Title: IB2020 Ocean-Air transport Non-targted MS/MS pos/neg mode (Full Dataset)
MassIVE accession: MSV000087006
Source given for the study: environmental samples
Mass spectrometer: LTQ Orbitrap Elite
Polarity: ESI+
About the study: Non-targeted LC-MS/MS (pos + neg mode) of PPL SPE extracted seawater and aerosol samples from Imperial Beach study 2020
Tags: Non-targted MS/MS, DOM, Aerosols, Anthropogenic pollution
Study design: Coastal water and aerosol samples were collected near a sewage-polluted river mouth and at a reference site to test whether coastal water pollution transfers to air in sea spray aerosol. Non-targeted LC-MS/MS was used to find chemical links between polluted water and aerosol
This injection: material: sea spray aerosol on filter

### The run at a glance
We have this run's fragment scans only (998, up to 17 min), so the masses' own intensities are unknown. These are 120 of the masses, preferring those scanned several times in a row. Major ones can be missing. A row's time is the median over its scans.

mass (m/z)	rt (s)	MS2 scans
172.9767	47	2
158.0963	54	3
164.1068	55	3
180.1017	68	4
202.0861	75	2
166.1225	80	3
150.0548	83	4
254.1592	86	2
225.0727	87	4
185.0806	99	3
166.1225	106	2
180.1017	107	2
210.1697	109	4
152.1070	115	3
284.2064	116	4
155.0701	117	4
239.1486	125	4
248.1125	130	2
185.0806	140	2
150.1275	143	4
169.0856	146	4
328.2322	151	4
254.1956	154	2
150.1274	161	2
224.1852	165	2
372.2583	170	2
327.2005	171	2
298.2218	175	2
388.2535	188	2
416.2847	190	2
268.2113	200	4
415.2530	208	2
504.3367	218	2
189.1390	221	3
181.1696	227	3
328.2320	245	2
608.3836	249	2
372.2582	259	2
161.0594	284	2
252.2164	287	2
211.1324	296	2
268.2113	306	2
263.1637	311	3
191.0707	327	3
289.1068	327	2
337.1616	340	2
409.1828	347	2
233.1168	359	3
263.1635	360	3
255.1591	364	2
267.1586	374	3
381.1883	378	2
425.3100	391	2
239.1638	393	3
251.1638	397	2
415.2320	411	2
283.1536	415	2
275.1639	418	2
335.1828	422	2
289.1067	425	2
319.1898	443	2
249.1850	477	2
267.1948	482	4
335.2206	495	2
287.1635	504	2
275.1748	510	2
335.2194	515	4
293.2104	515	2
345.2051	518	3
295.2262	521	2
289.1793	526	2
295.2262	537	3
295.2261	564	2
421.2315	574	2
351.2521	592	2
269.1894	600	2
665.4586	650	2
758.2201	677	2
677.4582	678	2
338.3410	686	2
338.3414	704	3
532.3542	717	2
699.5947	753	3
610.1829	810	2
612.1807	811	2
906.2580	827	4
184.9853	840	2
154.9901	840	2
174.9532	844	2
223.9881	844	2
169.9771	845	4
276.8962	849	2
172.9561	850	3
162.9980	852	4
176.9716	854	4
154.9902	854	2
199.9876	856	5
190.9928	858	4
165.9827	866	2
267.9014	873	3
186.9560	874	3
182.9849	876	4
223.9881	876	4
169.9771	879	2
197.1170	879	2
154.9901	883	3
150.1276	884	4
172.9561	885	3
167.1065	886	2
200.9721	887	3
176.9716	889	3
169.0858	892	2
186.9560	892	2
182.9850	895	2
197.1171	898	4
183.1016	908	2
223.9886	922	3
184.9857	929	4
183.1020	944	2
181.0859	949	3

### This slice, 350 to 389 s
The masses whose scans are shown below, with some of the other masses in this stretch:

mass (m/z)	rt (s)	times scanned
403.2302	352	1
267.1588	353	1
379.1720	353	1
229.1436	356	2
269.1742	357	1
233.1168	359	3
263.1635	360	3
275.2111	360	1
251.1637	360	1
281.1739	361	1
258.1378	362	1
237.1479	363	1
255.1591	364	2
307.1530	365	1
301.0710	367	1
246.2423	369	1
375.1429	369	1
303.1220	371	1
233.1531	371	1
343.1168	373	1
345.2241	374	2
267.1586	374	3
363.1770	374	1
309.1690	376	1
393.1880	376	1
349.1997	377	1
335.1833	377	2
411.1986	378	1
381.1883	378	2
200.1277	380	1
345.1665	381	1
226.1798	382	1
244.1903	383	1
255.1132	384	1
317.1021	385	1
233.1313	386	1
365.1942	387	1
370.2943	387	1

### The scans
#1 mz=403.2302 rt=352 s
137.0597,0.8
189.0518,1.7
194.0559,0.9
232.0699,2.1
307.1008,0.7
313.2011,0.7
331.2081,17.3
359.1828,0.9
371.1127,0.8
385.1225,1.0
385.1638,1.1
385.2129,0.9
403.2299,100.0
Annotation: Composition C18H36NaO8+; not identified further. A better scan would help confirm this. (p = 0.93).
Peak assignments: 403.2299 precursor | 331.2081 C15H32NaO6+ | 137.0597 C8H9O2+

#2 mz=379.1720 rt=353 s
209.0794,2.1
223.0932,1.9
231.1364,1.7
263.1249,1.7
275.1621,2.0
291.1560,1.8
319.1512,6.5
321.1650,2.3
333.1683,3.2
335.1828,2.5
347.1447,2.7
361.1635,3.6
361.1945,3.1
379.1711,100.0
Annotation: Tentative composition C18H28NaO7+. (p = 0.59).
Peak assignments: 379.1711 precursor | 347.1447 C17H24NaO6+ | 335.1828 C17H28NaO5+ | 319.1512 C16H24NaO5+ | 291.1560 C15H24NaO4+ | 263.1249 C13H20NaO4+ | 231.1364 C15H19O2+ | 223.0932 C10H16NaO4+ | 209.0794 C11H13O4+

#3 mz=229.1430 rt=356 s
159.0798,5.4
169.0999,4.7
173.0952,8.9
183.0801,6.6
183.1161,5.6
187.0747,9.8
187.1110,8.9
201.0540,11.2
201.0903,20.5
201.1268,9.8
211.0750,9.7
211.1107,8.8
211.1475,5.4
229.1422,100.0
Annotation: Composition C12H21O4+; not identified further. A better scan would help confirm this.

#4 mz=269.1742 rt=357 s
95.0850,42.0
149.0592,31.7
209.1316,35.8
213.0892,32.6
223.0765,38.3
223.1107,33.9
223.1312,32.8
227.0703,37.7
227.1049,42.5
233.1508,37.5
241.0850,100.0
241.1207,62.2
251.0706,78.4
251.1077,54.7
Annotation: Composition C15H25O4+; not identified further. A better scan would help confirm this.

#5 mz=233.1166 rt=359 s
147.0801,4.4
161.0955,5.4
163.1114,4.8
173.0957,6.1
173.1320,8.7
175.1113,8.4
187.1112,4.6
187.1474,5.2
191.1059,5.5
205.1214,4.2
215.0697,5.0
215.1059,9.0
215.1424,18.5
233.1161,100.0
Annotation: Composition C14H17O3+; not identified further. (p = 1.00).
Peak assignments: 233.1161 precursor | 215.1059 C14H15O2+ | 205.1214 C13H17O2+ | 191.1059 C12H15O2+ | 187.1112 C13H15O+ | 175.1113 C12H15O+ | 173.0957 C12H13O+ | 163.1114 C11H15O+ | 161.0955 C11H13O+ | 147.0801 C10H11O+

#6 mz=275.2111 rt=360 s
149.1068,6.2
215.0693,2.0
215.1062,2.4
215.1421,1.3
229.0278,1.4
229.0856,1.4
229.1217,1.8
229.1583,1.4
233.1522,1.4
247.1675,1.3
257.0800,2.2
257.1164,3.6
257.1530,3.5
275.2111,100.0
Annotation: Likely formula C17H26N2O ([M+H]+, ion C17H27N2O+).

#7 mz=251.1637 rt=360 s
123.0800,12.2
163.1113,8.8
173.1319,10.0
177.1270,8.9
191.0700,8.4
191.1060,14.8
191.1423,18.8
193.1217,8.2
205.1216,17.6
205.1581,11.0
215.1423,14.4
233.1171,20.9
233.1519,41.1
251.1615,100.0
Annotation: Precursor loses H2O to 233.1519, 2 H2O to 215.1423, C2H6O to 205.1216, C2H4O2 to 191.1423. By mass alone: 173.1319 C13H17+, 163.1113 C11H15O+, 123.0800 C8H11O+.

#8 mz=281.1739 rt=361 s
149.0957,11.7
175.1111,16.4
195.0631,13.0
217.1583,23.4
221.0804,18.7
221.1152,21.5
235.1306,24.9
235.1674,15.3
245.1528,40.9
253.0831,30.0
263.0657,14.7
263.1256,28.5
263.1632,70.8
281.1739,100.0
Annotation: Composition C16H25O4+; not identified further. (p = 0.98).
Peak assignments: 281.1739 precursor | 263.1632 C16H23O3+ | 245.1528 C16H21O2+ | 217.1583 C15H21O+ | 175.1111 C12H15O+ | 149.0957 C10H13O+

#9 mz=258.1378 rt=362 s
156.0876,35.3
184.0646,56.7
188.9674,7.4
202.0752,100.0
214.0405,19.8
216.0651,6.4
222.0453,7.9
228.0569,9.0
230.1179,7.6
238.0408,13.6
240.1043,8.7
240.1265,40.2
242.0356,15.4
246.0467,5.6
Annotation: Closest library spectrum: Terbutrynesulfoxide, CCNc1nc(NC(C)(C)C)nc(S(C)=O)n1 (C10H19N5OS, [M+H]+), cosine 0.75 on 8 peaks; too weak to name it. Precursor loses H2O to 240.1265, C4H8 to 202.0752.

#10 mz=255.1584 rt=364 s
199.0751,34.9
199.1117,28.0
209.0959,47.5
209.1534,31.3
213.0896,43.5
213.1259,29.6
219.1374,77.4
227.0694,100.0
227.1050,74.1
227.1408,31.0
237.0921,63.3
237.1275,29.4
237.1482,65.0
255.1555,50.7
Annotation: Composition C14H23O4+; not identified further. A better scan would help confirm this.

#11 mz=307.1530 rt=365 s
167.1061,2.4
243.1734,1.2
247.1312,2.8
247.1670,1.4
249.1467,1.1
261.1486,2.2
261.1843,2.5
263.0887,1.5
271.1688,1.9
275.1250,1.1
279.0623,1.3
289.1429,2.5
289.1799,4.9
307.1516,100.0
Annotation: Composition C17H23O5+; not identified further. A better scan would help confirm this. (p = 0.94).
Peak assignments: 307.1516 precursor | 289.1429 C17H21O4+ | 261.1486 C16H21O3+ | 247.1312 C15H19O3+ | 167.1061 C10H15O2+

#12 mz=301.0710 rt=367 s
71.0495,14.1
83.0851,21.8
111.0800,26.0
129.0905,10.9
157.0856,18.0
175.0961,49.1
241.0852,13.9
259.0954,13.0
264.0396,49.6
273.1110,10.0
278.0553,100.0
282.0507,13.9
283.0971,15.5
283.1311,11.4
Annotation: Tentative composition C16H13O6+. A better scan would help confirm this.

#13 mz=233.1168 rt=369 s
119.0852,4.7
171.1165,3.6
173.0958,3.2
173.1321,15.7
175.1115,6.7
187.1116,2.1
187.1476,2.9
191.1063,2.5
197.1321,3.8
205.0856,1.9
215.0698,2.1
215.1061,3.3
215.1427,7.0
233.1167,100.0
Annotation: Composition C14H17O3+; not identified further. (p = 1.00).
Peak assignments: 233.1167 precursor | 215.1061 C14H15O2+ | 205.0856 C12H13O3+ | 191.1063 C12H15O2+ | 187.1116 C13H15O+ | 175.1115 C12H15O+ | 173.0958 C12H13O+ | 171.1165 C13H15+ | 119.0852 C9H11+

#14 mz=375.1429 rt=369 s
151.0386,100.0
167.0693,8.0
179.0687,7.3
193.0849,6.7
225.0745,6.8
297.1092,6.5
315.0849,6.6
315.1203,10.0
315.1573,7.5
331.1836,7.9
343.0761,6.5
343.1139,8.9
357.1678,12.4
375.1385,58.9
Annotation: Likely formula C20H22O7 ([M+H]+, ion C20H23O7+). (p = 0.83).
Peak assignments: 375.1385 precursor | 315.0849 C17H15O6+ | 225.0745 C11H13O5+ | 193.0849 C11H13O3+ | 167.0693 C9H11O3+ | 151.0386 C8H7O3+

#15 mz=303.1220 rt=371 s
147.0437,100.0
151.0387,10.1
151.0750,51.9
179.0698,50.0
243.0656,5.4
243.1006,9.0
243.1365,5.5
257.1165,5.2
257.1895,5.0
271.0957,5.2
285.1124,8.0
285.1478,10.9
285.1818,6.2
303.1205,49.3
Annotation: Composition C17H19O5+; not identified further. (p = 1.00).
Peak assignments: 303.1205 precursor | 271.0957 C16H15O4+ | 257.1165 C16H17O3+ | 243.1006 C15H15O3+ | 179.0698 C10H11O3+ | 151.0750 C9H11O2+ | 151.0387 C8H7O3+ | 147.0437 C9H7O2+

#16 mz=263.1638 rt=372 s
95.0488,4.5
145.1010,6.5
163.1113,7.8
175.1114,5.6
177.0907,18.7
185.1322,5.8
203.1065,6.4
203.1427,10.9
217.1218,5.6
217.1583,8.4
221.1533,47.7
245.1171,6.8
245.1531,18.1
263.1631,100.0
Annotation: Composition C16H23O3+; not identified further. (p = 0.99).
Peak assignments: 263.1631 precursor | 245.1531 C16H21O2+ | 221.1533 C14H21O2+ | 217.1583 C15H21O+ | 217.1218 C14H17O2+ | 203.1427 C14H19O+ | 203.1065 C13H15O2+ | 185.1322 C14H17+ | 177.0907 C11H13O2+ | 175.1114 C12H15O+ | 163.1113 C11H15O+ | 145.1010 C11H13+ | 95.0488 C6H7O+

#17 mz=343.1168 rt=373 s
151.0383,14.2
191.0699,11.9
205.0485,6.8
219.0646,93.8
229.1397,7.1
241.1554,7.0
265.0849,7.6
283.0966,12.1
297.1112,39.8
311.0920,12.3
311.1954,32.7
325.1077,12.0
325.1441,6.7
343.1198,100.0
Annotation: Precursor loses CH2O2 to 297.1112, C2H4O2 to 283.0966.

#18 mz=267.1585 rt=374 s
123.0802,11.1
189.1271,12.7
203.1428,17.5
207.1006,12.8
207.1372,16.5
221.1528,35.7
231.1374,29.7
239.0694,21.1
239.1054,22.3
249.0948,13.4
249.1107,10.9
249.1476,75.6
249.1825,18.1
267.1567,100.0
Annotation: Composition C15H23O4+; not identified further. (p = 1.00).
Peak assignments: 267.1567 precursor | 249.1476 C15H21O3+ | 231.1374 C15H19O2+ | 221.1528 C14H21O2+ | 207.1372 C13H19O2+ | 207.1006 C12H15O3+ | 203.1428 C14H19O+ | 189.1271 C13H17O+ | 123.0802 C8H11O+

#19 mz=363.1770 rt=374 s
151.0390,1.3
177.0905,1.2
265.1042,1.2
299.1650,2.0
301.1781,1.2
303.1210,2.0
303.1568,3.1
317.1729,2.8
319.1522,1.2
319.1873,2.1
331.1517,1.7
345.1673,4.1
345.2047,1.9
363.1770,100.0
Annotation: Tentative composition C18H28NaO6+.

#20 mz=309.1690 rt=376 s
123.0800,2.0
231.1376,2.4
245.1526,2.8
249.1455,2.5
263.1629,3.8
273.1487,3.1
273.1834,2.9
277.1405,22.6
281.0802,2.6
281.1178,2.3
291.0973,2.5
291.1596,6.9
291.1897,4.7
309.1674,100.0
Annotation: Tentative composition C17H25O5+. A better scan would help confirm this.

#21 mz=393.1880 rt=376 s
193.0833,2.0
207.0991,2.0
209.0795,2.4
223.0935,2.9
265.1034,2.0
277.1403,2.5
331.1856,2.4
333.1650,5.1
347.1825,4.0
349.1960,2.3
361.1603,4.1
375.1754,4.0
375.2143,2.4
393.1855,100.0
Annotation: Tentative composition C19H30NaO7+. (p = 0.56).
Peak assignments: 393.1855 precursor | 361.1603 C18H26NaO6+ | 347.1825 C18H28NaO5+ | 277.1403 C14H22NaO4+ | 265.1034 C12H18NaO5+ | 223.0935 C10H16NaO4+ | 209.0795 C11H13O4+ | 207.0991 C10H16NaO3+ | 193.0833 C9H14NaO3+

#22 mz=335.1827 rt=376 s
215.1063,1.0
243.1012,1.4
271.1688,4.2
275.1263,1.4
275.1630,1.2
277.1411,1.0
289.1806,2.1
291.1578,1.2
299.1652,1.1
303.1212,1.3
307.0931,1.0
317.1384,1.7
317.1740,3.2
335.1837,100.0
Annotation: Tentative composition C17H28NaO5+. This ion alone may not settle the call.

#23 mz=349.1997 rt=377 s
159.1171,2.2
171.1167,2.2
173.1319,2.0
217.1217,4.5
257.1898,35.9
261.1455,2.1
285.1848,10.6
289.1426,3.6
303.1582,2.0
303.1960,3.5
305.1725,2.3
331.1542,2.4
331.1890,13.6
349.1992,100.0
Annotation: Composition C20H29O5+; not identified further. (p = 0.99).
Peak assignments: 349.1992 precursor | 331.1890 C20H27O4+ | 303.1582 C18H23O4+ | 289.1426 C17H21O4+ | 285.1848 C19H25O2+ | 257.1898 C18H25O+ | 217.1217 C14H17O2+ | 173.1319 C13H17+ | 171.1167 C13H15+ | 159.1171 C12H15+

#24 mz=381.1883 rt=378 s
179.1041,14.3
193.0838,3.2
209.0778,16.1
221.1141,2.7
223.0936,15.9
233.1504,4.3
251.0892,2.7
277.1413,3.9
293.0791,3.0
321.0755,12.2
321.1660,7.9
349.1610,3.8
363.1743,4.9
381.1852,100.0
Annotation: Likely formula C18H30O7 ([M+Na]+, ion C18H30NaO7+). A better scan would help confirm this. (p = 0.90).
Peak assignments: 381.1852 precursor | 349.1610 C17H26NaO6+ | 321.1660 C16H26NaO5+ | 233.1504 C13H22NaO2+ | 223.0936 C10H16NaO4+ | 221.1141 C11H18NaO3+ | 209.0778 C9H14NaO4+ | 193.0838 C9H14NaO3+ | 179.1041 C9H16NaO2+

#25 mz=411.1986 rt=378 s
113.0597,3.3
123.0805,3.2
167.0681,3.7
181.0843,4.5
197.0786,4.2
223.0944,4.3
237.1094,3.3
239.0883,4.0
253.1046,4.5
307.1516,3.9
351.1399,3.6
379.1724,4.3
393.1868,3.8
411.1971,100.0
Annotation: Tentative composition C19H32NaO8+. A better scan would help confirm this. (p = 0.75).
Peak assignments: 411.1971 precursor | 393.1868 C19H30NaO7+ | 379.1724 C18H28NaO7+ | 351.1399 C16H24NaO7+ | 253.1046 C11H18NaO5+ | 239.0883 C10H16NaO5+ | 237.1094 C11H18NaO4+ | 197.0786 C8H14NaO4+ | 167.0681 C7H12NaO3+ | 123.0805 C8H11O+ | 113.0597 C6H9O2+

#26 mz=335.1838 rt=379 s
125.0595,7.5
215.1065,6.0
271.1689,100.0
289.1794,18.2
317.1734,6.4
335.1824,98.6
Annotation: Tentative composition C19H27O5+. (p = 0.74).
Peak assignments: 335.1824 precursor | 317.1734 C19H25O4+ | 289.1794 C18H25O3+ | 271.1689 C18H23O2+ | 215.1065 C14H15O2+ | 125.0595 C7H9O2+

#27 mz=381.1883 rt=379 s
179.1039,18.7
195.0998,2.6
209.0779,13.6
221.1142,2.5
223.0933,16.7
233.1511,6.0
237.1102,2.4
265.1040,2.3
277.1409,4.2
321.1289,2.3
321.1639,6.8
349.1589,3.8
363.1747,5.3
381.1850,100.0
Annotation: Likely formula C18H30O7 ([M+Na]+, ion C18H30NaO7+). (p = 0.92).
Peak assignments: 381.1850 precursor | 321.1289 C15H22NaO6+ | 277.1409 C14H22NaO4+ | 265.1040 C12H18NaO5+ | 233.1511 C13H22NaO2+ | 223.0933 C10H16NaO4+ | 221.1142 C11H18NaO3+ | 209.0779 C9H14NaO4+ | 179.1039 C9H16NaO2+

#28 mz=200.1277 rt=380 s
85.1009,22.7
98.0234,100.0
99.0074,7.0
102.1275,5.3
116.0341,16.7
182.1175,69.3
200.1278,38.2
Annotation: Likely formula C10H17NO3 ([M+H]+, ion C10H18NO3+). (p = 0.98). Likely class: Fatty Acyls.
Peak assignments: 200.1278 precursor | 182.1175 C10H16NO2+ | 116.0341 C4H6NO3+ | 102.1275 C6H16N+ | 99.0074 C4H3O3+ | 98.0234 C4H4NO2+ | 85.1009 C6H13+
Structure candidates for C10H17NO3 [M+H]+, most likely first: 4-(hexylamino)-4-oxobut-2-enoic acid, CCCCCCNC(=O)C=CC(=O)O 13% | 4-(2-ethylbutylamino)-4-oxobut-2-enoic acid, CCC(CC)CNC(=O)C=CC(=O)O 3% | other 84%

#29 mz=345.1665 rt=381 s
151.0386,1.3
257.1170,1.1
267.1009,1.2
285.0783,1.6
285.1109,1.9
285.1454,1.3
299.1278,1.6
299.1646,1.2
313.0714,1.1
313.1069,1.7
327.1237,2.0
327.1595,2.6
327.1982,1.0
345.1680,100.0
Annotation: Precursor loses C2H4O2 to 285.1454.

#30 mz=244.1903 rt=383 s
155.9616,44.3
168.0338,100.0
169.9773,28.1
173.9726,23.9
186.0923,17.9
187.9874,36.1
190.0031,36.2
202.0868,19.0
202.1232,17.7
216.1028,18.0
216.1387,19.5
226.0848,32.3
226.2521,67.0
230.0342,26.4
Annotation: Tentative composition C13H26NO3+. A better scan would help confirm this.

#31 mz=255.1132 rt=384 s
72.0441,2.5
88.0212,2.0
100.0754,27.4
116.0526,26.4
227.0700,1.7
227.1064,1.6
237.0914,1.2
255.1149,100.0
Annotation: By mass alone: 100.0754 C5H10NO+, 72.0441 C3H6NO+.

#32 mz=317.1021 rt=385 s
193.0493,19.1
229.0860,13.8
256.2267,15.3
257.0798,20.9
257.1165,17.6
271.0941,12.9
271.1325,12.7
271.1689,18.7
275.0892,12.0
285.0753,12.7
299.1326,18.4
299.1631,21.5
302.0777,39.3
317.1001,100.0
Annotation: Tentative composition C17H17O6+.

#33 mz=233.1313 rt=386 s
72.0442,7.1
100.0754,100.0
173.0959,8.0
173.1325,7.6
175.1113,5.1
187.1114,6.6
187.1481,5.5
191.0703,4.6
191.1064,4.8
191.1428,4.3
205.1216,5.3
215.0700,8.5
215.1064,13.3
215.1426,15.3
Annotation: Tentative composition C18H17+. Possibly formed in the source.

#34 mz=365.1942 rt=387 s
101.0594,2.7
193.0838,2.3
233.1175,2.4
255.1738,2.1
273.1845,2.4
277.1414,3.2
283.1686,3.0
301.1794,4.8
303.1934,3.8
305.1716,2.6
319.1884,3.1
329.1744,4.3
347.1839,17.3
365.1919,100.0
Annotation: Tentative formulas, best first: C20H29O6+ 0.85. Top candidate: [M+H]+ of C20H28O6. If C20H29O6+: fragments: 347.1839 C20H27O5+, 329.1744 C20H25O4+, 319.1884 C19H27O4+, 301.1794 C19H25O3+, 283.1686 C19H23O2+, 273.1845 C18H25O2+, 255.1738 C18H23O+, 101.0594 C5H9O2+. Precursor loses H2O to 347.1839, CH2O2 to 319.1884.

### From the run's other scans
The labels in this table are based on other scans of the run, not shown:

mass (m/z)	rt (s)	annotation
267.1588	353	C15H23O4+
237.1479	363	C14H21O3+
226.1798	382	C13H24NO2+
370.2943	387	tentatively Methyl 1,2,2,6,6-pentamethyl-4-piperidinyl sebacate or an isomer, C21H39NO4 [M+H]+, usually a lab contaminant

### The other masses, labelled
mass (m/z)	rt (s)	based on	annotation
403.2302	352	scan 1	probably C18H36NaO8+
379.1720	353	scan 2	tentatively C18H28NaO7+
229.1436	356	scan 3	probably C12H21O4+
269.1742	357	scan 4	probably C15H25O4+
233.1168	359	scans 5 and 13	C14H17O3+
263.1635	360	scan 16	C16H23O3+
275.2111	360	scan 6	probably C17H26N2O [M+H]+
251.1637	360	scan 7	unlabelled
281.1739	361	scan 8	C16H25O4+
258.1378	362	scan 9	unlabelled
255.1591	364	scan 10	probably C14H23O4+
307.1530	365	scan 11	probably C17H23O5+
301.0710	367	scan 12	tentatively C16H13O6+
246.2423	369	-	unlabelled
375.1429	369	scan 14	probably C20H22O7 [M+H]+
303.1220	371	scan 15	C17H19O5+
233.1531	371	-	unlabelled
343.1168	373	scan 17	unlabelled
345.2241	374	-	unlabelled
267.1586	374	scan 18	C15H23O4+
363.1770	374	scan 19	tentatively C18H28NaO6+
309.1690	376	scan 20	tentatively C17H25O5+
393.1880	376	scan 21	tentatively C19H30NaO7+
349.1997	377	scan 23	C20H29O5+
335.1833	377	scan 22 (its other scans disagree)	tentatively C17H28NaO5+
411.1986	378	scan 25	tentatively C19H32NaO8+
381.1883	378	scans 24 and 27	probably C18H30O7 [M+Na]+
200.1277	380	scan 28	probably C10H17NO3 [M+H]+
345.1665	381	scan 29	unlabelled
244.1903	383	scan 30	tentatively C13H26NO3+
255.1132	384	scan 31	unlabelled
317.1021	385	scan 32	tentatively C17H17O6+
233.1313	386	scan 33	tentatively C18H17+
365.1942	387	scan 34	unlabelled